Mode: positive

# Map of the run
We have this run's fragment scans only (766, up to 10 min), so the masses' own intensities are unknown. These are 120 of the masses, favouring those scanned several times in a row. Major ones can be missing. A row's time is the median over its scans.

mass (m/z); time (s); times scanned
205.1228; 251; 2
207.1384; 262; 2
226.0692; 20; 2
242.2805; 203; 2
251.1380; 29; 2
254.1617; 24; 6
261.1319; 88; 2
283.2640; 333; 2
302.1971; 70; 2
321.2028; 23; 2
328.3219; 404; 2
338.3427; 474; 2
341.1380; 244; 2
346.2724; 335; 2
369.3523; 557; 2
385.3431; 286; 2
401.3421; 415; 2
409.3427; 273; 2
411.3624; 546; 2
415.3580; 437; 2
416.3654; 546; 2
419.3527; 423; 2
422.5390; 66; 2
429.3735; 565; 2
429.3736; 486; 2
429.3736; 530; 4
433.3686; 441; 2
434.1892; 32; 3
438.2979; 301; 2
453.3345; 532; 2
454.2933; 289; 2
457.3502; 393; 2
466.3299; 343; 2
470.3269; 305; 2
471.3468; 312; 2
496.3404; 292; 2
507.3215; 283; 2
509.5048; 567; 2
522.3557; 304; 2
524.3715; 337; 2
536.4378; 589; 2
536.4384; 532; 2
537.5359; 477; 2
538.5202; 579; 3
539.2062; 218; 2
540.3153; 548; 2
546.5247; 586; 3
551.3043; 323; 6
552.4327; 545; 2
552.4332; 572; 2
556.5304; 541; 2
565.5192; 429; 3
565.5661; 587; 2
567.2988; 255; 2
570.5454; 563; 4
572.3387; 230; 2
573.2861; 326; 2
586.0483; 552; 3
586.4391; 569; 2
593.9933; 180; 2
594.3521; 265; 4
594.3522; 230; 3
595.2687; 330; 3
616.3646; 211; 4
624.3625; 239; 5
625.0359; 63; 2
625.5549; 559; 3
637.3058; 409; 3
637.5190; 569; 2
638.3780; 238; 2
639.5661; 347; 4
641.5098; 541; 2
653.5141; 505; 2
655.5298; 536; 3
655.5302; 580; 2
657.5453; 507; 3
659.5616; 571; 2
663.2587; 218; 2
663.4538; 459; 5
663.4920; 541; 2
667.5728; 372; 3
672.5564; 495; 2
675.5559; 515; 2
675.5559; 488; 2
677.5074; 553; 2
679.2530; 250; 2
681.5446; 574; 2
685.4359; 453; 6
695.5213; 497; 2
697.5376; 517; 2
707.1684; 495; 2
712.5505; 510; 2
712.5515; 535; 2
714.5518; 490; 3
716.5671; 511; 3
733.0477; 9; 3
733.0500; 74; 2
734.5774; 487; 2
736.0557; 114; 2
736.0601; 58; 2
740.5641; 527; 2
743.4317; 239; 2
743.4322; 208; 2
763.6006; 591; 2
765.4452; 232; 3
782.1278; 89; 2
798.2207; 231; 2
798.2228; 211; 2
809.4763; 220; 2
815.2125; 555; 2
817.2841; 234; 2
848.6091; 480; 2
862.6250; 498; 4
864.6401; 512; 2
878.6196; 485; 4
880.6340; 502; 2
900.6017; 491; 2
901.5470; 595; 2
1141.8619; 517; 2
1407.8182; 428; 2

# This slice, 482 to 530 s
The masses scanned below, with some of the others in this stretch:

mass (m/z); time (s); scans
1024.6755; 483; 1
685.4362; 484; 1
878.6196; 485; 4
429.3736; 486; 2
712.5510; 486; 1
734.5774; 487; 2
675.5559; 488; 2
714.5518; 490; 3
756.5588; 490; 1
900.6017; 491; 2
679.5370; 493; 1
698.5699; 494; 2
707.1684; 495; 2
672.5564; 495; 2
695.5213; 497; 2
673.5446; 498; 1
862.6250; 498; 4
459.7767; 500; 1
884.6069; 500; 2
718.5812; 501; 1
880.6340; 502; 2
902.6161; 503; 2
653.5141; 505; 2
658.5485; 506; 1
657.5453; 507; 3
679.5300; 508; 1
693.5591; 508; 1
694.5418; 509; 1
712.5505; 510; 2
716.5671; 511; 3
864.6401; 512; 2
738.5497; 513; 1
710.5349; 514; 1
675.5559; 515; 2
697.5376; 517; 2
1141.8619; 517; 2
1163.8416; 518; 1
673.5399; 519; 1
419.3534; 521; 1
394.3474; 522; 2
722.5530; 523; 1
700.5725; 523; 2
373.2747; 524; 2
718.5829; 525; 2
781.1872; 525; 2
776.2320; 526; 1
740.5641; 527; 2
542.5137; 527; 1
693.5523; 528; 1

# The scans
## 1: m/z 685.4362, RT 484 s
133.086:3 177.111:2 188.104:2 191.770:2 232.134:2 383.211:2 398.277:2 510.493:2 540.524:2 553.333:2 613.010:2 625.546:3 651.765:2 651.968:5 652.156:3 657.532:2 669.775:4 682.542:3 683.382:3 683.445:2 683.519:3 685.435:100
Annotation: Composition C42H63NaO4P+; not identified further. This ion alone may not settle the call.

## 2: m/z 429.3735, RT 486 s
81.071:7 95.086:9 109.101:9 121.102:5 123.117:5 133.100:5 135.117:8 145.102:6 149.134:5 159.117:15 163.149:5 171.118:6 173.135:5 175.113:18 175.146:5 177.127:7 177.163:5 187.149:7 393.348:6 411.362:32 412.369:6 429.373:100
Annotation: Tentatively CCC(CCC(C)C1CCC2C3C(=O)C=C4CC(O)CCC4(C)C3CCC12C)C(C)C or a related isomer (C29H48O2, [M+H]+). (p = 0.50).
Candidates for C29H48O2 [M+H]+, with the chance of each:
  0.24 CCC(CCC(C)C1CCC2C3C(=O)C=C4CC(O)CCC4(C)C3CCC12C)C(C)C
  0.10 6alpha-hydroxystigmast-4-en-3-one, CCC(CCC(C)C1CCC2C3CC(O)C4=CC(=O)CCC4(C)C3CCC12C)C(C)C
  0.05 CCC(CCC(C)C1CCC2C3C(C=O)=C4CC(O)CCC4(C)C3CCC12C)C(C)C
  0.61 not listed
Fragment ions:
  429.373: C29H49O2+ (precursor)
  411.362: C29H47O+ (H2O lost)
  187.149: C14H19+
  177.127: C12H17O+
  175.113: C12H15O+
  171.118: C13H15+
  163.149: C12H19+
  159.117: C12H15+
  149.134: C11H17+
  145.102: C11H13+
  135.117: C10H15+
  123.117: C9H15+
  121.102: C9H13+
  109.101: C8H13+
  95.086: C7H11+
  81.071: C6H9+

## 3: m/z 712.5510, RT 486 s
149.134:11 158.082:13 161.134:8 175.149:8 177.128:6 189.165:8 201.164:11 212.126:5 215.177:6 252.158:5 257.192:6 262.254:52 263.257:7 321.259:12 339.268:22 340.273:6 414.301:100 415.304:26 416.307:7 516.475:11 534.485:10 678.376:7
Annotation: Ion C44H74NO6+, likely [M+H]+ of C44H73NO6; structure open. (p = 0.79).
Candidates for C44H73NO6 [M+H]+, with the chance of each:
  0.24 CCCCCC=CCC=CCCCCCCCC(=O)OC1CCC2(C)C(CCC3C2CC(O)C2(C)C(C(C)CCC(=O)NCC(=O)O)CCC32)C1
  0.11 CCCCCC=CCC=CCCCCCCCC(=O)OC1CCC2(C)C(C1)CC(O)C1C2CCC2(C)C(C(C)CCC(=O)NCC(=O)O)CCC12 (in silico)
  0.65 not listed
Fragment ions:
  534.485: C38H62O+•
  414.301: C26H40NO3+
  339.268: C24H35O+
  321.259: C24H33+
  262.254: C18H32N+
  257.192: C18H25O+
  189.165: C14H21+
  177.128: C12H17O+
  175.149: C13H19+
  161.134: C12H17+
  158.082: C7H12NO3+
  149.134: C11H17+

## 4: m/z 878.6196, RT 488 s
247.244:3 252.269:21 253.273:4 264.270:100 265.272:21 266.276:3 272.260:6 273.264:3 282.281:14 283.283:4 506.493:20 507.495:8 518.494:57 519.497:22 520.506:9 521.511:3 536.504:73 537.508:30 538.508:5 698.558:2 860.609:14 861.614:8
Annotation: Tentatively the lipid Hex2Cer 34:1;O3 (C46H87NO14, [M+H]+). (p = 0.89).
Fragment ions:
  860.609: C46H86NO13+ (H2O lost)
  536.504: C34H66NO3+
  518.494: C34H64NO2+
  506.493: C33H64NO2+
  282.281: C18H36NO+
  272.260: C16H34NO2+
  264.270: C18H34N+
  252.269: C17H34N+

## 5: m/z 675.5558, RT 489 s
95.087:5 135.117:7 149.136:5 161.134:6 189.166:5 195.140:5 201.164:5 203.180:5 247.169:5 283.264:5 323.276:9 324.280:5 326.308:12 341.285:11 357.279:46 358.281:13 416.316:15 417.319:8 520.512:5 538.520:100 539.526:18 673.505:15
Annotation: Ion C42H75O6+, likely [M+H]+ of C42H74O6; structure open.

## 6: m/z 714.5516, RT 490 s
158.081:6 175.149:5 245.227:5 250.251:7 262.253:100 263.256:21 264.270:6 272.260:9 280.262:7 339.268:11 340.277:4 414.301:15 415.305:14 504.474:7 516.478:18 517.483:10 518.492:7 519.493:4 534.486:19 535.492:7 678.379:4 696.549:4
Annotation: Tentatively the lipid HexCer 34:2;O3 (C40H75NO9, [M+H]+). (p = 0.50).
Fragment ions:
  519.493: C38H63+
  517.483: C31H65O5+
  516.478: C34H62NO2+
  415.305: C23H43O6+
  339.268: C24H35O+
  272.260: C16H34NO2+
  264.270: C18H34N+
  262.253: C18H32N+
  245.227: C18H29+
  175.149: C13H19+

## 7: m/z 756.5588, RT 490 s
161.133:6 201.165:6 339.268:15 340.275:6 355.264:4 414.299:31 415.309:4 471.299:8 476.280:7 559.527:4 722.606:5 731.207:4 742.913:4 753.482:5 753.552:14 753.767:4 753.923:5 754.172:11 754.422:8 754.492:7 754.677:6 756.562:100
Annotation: Composition C40H79NNaO10+; not identified further. This ion alone may not settle the call.

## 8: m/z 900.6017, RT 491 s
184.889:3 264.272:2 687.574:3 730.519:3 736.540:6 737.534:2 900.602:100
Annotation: Tentatively the lipid Hex2Cer 34:1;O3 (C46H87NO14, [M+Na]+). This ion alone may not settle the call. (p = 0.82).
Fragment ions:
  900.602: C46H87NNaO14+ (precursor)
  736.540: C40H75NNaO9+

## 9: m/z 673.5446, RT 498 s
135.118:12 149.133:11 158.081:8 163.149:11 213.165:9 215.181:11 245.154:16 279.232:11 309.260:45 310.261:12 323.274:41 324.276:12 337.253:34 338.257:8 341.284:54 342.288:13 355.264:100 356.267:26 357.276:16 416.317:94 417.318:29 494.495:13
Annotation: Tentatively CCCCCCCCC=CCCCCCCCC(=O)OC1CCC2(C)C(C1)CC(O)C1C2CC(O)C2(C)C(C(C)CCC(=O)O)CCC12 or a related isomer (C42H72O6, [M+H]+). This scan alone may not settle the call. (p = 0.64).
Fragment ions:
  355.264: C24H35O2+
  341.284: C24H37O+
  337.253: C24H33O+
  323.274: C24H35+
  309.260: C23H33+
  245.154: C16H21O2+
  215.181: C16H23+
  213.165: C16H21+
  163.149: C12H19+
  149.133: C11H17+
  135.118: C10H15+

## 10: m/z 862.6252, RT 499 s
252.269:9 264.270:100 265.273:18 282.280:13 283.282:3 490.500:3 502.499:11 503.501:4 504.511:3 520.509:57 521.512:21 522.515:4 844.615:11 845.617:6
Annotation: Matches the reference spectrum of Hex2Cer 18:1;O2/16:0: C46H87NO13, ion [M+H]+. Double-bond positions are not determined.
Fragment ions:
  844.615: C46H86NO12+ (H2O lost)
  520.509: C34H66NO2+
  502.499: C34H64NO+
  490.500: C33H64NO+
  282.280: C18H36NO+
  264.270: C18H34N+
  252.269: C17H34N+

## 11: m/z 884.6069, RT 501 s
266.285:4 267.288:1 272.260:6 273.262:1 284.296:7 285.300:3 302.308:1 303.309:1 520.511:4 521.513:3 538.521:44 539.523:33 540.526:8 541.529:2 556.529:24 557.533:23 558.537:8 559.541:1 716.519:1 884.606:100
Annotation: Appears at about the same time as scan 10, and together they fit one molecule, C46H87NO13, as [M+H]+ there and [M+Na]+ here. Tentatively the lipid Hex2Cer 34:1;O2 (C46H87NO13, [M+Na]+). This ion alone may not settle the call. (p = 0.55).
Fragment ions:
  884.606: C46H87NNaO13+ (precursor)
  557.533: C38H69O2+
  539.523: C38H67O+
  538.521: C34H68NO3+
  284.296: C18H38NO+
  272.260: C16H34NO2+
  266.285: C18H36N+

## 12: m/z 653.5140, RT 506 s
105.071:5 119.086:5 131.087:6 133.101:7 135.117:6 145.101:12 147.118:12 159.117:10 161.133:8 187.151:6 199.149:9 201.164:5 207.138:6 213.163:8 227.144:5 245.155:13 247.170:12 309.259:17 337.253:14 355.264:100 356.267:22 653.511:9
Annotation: Ion C42H69O5+, likely [M+H]+ of C42H68O5; structure open. (p = 0.88).
Candidates for C42H68O5 [M+H]+, with the chance of each:
  0.21 CCCCCC=CCC=CCCCCCCCC(=O)OC1CCC2(C)C(CCC3C2CC(=O)C2(C)C(C(C)CCC(=O)O)CCC32)C1 (in silico)
  0.79 not listed
Fragment ions:
  653.511: C42H69O5+ (precursor)
  355.264: C24H35O2+
  337.253: C24H33O+
  309.259: C23H33+
  247.170: C16H23O2+
  245.155: C16H21O2+
  227.144: C16H19O+
  207.138: C13H19O2+
  201.164: C15H21+
  199.149: C15H19+
  161.133: C12H17+
  159.117: C12H15+
  147.118: C11H15+
  145.101: C11H13+
  135.117: C10H15+
  133.101: C10H13+
  131.087: C10H11+
  119.086: C9H11+
  105.071: C8H9+

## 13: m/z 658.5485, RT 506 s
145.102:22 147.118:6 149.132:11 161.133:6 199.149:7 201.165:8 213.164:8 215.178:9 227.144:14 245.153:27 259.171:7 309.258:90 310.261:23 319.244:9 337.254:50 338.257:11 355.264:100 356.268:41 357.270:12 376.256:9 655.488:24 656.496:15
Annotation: Tentative composition C42H73O5+. What was isolated is the M+1 isotope of that ion. (p = 0.64)

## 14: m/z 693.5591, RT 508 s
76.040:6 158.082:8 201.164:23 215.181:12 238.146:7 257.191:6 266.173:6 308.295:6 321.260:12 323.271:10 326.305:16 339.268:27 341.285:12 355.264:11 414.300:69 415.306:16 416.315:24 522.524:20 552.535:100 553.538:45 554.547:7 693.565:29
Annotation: Likely the lipid PE-Cer 35:0;O3 (C37H77N2O7P, [M+H]+). This scan alone may not settle the call. (p = 0.82).
Fragment ions:
  693.565: C37H78N2O7P+ (precursor)
  552.535: C35H70NO3+
  522.524: C34H68NO2+
  414.300: C19H45NO6P+
  355.264: C24H35O2+
  341.285: C24H37O+
  323.271: C19H35N2O2+
  321.260: C24H33+
  308.295: C20H38NO+
  257.191: C18H25O+
  215.181: C16H23+
  201.164: C15H21+
  158.082: C7H12NO3+
  76.040: C2H6NO2+

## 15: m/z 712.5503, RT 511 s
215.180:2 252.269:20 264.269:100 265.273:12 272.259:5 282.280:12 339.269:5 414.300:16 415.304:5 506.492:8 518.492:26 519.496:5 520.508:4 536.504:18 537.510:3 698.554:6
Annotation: Tentative composition C44H74NO6+. (p = 0.69).
Candidates for C44H73NO6 [M+H]+, with the chance of each:
  0.40 CCCCCC=CCC=CCCCCCCCC(=O)OC1CCC2(C)C(CCC3C2CC(O)C2(C)C(C(C)CCC(=O)NCC(=O)O)CCC32)C1
  0.60 not listed
Fragment ions:
  536.504: C34H66NO3+
  339.269: C24H35O+
  282.280: C18H36NO+
  272.259: C16H34NO2+
  264.269: C18H34N+
  252.269: C17H34N+

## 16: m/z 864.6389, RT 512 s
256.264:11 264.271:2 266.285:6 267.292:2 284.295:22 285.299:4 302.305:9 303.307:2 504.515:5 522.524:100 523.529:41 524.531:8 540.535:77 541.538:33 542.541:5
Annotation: Tentatively the lipid Hex2Cer 34:0;O2 (C46H89NO13, [M+H]+). (p = 0.63).
Fragment ions:
  540.535: C34H70NO3+
  522.524: C34H68NO2+
  504.515: C34H66NO+
  302.305: C18H40NO2+
  284.295: C18H38NO+
  266.285: C18H36N+
  256.264: C16H34NO+

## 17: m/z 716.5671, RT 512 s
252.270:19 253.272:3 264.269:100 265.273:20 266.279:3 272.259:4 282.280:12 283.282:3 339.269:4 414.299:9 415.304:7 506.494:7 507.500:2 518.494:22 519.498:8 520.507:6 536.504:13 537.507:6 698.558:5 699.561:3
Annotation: Likely the lipid HexCer 34:1;O3 (C40H77NO9, [M+H]+). (p = 0.70).
Fragment ions:
  698.558: C40H76NO8+ (H2O lost)
  536.504: C34H66NO3+
  518.494: C34H64NO2+
  506.494: C33H64NO2+
  339.269: C24H35O+
  282.280: C18H36NO+
  264.269: C18H34N+
  252.270: C17H34N+

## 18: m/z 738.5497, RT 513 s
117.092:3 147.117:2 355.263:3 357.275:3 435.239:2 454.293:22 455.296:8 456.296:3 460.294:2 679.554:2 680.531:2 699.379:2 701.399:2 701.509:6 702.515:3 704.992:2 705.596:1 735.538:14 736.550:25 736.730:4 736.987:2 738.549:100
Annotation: Comes out with scan 17, and the two masses fit one molecule, C40H77NO9, as [M+H]+ there and [M+Na]+ here. That would make the ion C40H77NNaO9+.

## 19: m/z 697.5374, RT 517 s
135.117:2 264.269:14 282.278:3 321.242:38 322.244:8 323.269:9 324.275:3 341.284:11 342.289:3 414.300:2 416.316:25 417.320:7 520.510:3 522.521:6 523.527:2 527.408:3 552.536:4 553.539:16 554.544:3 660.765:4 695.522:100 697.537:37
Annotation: Tentative composition C42H74NaO6+. This scan alone may not settle the call.

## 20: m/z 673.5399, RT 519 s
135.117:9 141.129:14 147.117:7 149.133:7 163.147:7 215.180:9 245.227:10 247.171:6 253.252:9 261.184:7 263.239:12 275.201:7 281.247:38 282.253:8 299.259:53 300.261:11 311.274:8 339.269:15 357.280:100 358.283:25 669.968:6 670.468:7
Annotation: Tentatively CCCCCCCCC=CCCCCCCCC(=O)OC1CCC2(C)C(C1)CC(O)C1C2CC(O)C2(C)C(C(C)CCC(=O)O)CCC12 or a related isomer (C42H72O6, [M+H]+). (p = 0.59).
Fragment ions:
  357.280: C24H37O2+
  339.269: C24H35O+
  311.274: C23H35+
  299.259: C18H35O3+
  281.247: C18H33O2+
  275.201: C18H27O2+
  263.239: C18H31O+
  247.171: C16H23O2+
  245.227: C18H29+
  215.180: C16H23+
  149.133: C11H17+
  147.117: C11H15+
  141.129: C9H17O+
  135.117: C10H15+

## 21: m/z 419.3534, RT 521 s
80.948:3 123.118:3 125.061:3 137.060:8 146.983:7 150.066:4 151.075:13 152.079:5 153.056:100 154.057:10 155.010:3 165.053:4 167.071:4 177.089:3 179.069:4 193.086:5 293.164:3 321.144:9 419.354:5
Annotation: Ion C27H47O3+, likely [M+H]+ of C27H46O3; structure open. This scan alone may not settle the call. (p = 0.83).
Candidates for C27H46O3 [M+H]+, with the chance of each:
  0.07 CCCCCCCCCCCCCCCCCCCCC1=CC(=O)C=C(OC)C1=O (in silico)
  0.03 COc1c(O)cc(O)cc1CCC(C)CCCC(C)CCCC(C)CCC=C(C)C
  0.90 not listed
Fragment ions:
  419.354: C27H47O3+ (precursor)
  153.056: C8H9O3+
  137.060: C8H9O2+

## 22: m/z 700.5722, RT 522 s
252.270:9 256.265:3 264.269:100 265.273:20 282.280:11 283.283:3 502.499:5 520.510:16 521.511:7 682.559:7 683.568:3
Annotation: Lipid: HexCer 18:1;O2/16:0 (C40H77NO8, [M+H]+).
Fragment ions:
  520.510: C34H66NO2+
  502.499: C34H64NO+
  282.280: C18H36NO+
  264.269: C18H34N+
  252.270: C17H34N+

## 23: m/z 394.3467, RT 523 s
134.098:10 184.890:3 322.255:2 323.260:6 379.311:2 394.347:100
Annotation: [M+H]+ of C28H43N; best candidate, uncertain: DODPA, CC(C)(C)CC(C)(C)c1ccc(Nc2ccc(C(C)(C)CC(C)(C)C)cc2)cc1. (p = 0.55). Likely class: Benzene and substituted derivatives.
Candidates for C28H43N [M+H]+, with the chance of each:
  0.55 DODPA, CC(C)(C)CC(C)(C)c1ccc(Nc2ccc(C(C)(C)CC(C)(C)C)cc2)cc1
  0.10 CCCCCC(C)(C)c1ccc(Nc2ccc(C(C)(C)CCCCC)cc2)cc1
  0.35 not listed
Fragment ions:
  394.347: C28H44N+ (precursor)
  322.255: C23H32N+ (C5H12 lost)
  134.098: C9H12N+

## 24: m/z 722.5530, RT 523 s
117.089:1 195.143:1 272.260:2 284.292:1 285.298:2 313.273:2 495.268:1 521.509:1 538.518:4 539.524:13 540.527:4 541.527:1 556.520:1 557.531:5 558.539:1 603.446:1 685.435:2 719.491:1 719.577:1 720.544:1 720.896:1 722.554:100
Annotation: Comes out with scan 22, and together they fit one molecule, C40H77NO8, as [M+H]+ there and [M+Na]+ here. That would make the ion C40H77NNaO8+.

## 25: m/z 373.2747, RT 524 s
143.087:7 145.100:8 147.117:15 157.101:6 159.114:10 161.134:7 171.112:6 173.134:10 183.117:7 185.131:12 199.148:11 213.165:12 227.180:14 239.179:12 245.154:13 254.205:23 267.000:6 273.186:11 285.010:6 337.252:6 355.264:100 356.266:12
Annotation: Composition C24H37O3+; not identified further. (p = 1.00).
Fragment ions:
  355.264: C24H35O2+ (H2O lost)
  273.186: C18H25O2+
  254.205: C19H26+•
  245.154: C16H21O2+
  239.179: C18H23+
  227.180: C17H23+
  213.165: C16H21+
  199.148: C15H19+
  183.117: C14H15+
  173.134: C13H17+
  147.117: C11H15+

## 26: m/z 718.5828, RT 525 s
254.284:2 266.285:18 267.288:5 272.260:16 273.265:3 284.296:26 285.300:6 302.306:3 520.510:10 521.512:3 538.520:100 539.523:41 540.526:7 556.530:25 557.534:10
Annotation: Likely the lipid HexCer 34:0;O3 (C40H79NO9, [M+H]+). (p = 0.77).
Fragment ions:
  556.530: C34H70NO4+
  538.520: C34H68NO3+
  520.510: C34H66NO2+
  284.296: C18H38NO+
  272.260: C16H34NO2+
  266.285: C18H36N+

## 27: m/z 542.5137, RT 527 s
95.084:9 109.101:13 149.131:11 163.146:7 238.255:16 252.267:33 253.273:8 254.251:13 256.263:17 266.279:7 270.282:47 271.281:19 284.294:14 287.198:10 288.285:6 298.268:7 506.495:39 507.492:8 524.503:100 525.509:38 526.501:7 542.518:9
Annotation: Tentative composition C33H68NO4+. This scan alone may not settle the call.

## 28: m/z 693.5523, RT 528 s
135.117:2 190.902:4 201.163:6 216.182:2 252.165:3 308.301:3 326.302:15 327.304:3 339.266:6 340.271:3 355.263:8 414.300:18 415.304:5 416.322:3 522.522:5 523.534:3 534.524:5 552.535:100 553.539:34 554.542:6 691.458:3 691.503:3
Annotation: Reads as inorganic or metal-containing ion. (p = 0.80)

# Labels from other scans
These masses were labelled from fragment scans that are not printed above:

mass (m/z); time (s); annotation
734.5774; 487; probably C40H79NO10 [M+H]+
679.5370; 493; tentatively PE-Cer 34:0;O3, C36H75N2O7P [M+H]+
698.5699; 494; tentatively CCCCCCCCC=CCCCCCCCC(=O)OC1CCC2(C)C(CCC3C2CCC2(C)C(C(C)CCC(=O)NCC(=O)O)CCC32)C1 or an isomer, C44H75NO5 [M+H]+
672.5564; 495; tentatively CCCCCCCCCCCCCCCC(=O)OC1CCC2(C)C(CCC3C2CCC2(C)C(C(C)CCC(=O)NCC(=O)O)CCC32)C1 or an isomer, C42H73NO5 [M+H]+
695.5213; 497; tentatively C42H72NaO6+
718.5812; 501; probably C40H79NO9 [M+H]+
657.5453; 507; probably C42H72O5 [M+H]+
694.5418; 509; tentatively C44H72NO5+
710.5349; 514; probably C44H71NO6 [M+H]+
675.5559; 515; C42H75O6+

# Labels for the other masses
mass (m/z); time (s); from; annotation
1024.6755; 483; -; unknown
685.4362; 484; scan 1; probably C42H63NaO4P+
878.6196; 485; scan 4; tentatively Hex2Cer 34:1;O3, C46H87NO14 [M+H]+
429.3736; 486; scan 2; tentatively CCC(CCC(C)C1CCC2C3C(=O)C=C4CC(O)CCC4(C)C3CCC12C)C(C)C or an isomer, C29H48O2 [M+H]+
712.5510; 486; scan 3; probably C44H73NO6 [M+H]+
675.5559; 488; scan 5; probably C42H74O6 [M+H]+
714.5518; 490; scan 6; tentatively HexCer 34:2;O3, C40H75NO9 [M+H]+
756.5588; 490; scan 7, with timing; probably [M+Na]+ of the molecule that gives 734.5774 (C40H79NO10)
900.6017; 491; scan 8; tentatively Hex2Cer 34:1;O3, C46H87NO14 [M+Na]+
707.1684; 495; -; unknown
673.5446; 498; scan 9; tentatively CCCCCCCCC=CCCCCCCCC(=O)OC1CCC2(C)C(C1)CC(O)C1C2CC(O)C2(C)C(C(C)CCC(=O)O)CCC12 or an isomer, C42H72O6 [M+H]+
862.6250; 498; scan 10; putatively Hex2Cer 18:1;O2/16:0, C46H87NO13 [M+H]+
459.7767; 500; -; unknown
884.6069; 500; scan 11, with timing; probably [M+Na]+ of the molecule that gives 862.6250 (putatively Hex2Cer 18:1;O2/16:0)
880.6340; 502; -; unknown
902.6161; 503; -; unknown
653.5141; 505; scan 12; probably C42H68O5 [M+H]+
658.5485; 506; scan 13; perhaps an isotope peak of C42H73O5+
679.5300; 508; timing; probably [M+Na]+ of the molecule that gives 657.5453 (C42H72O5)
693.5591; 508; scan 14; likely PE-Cer 35:0;O3, C37H77N2O7P [M+H]+
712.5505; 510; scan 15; tentatively C44H74NO6+
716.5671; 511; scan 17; likely HexCer 34:1;O3, C40H77NO9 [M+H]+
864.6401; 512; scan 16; tentatively Hex2Cer 34:0;O2, C46H89NO13 [M+H]+
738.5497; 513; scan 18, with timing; probably [M+Na]+ of the molecule that gives 716.5671 (likely HexCer 34:1;O3)
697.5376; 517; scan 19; tentatively C42H74NaO6+
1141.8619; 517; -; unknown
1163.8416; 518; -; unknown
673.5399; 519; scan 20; tentatively CCCCCCCCC=CCCCCCCCC(=O)OC1CCC2(C)C(C1)CC(O)C1C2CC(O)C2(C)C(C(C)CCC(=O)O)CCC12 or an isomer, C42H72O6 [M+H]+
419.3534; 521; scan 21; probably C27H46O3 [M+H]+
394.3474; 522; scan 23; tentatively DODPA, C28H43N [M+H]+, usually a lab contaminant
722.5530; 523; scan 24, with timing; probably [M+Na]+ of the molecule that gives 700.5725 (HexCer 18:1;O2/16:0)
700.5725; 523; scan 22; HexCer 18:1;O2/16:0, C40H77NO8 [M+H]+
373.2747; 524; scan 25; C24H37O3+
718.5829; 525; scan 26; likely HexCer 34:0;O3, C40H79NO9 [M+H]+
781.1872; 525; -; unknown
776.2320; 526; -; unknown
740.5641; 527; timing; probably [M+Na]+ of the molecule that gives 718.5829 (likely HexCer 34:0;O3)
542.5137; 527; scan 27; tentatively C33H68NO4+
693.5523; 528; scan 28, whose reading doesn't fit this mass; unknown

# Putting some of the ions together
- At 487 s, 2 masses probably come from one molecule, C40H79NO10: 734.5774 [M+H]+ and 756.5588 [M+Na]+.
- At 498 s, 2 masses probably come from one molecule, putatively Hex2Cer 18:1;O2/16:0 (C46H87NO13): 862.6250 [M+H]+ and 884.6069 [M+Na]+.
- At 507 s, 2 masses probably come from one molecule, C42H72O5: 657.5453 [M+H]+ and 679.5300 [M+Na]+.
- At 511 s, 2 masses probably come from one molecule, likely HexCer 34:1;O3 (C40H77NO9): 716.5671 [M+H]+ and 738.5497 [M+Na]+.
- At 523 s, 2 masses probably come from one molecule, HexCer 18:1;O2/16:0 (C40H77NO8): 700.5725 [M+H]+ and 722.5530 [M+Na]+.
- At 525 s, 2 masses probably come from one molecule, likely HexCer 34:0;O3 (C40H79NO9): 718.5829 [M+H]+ and 740.5641 [M+Na]+.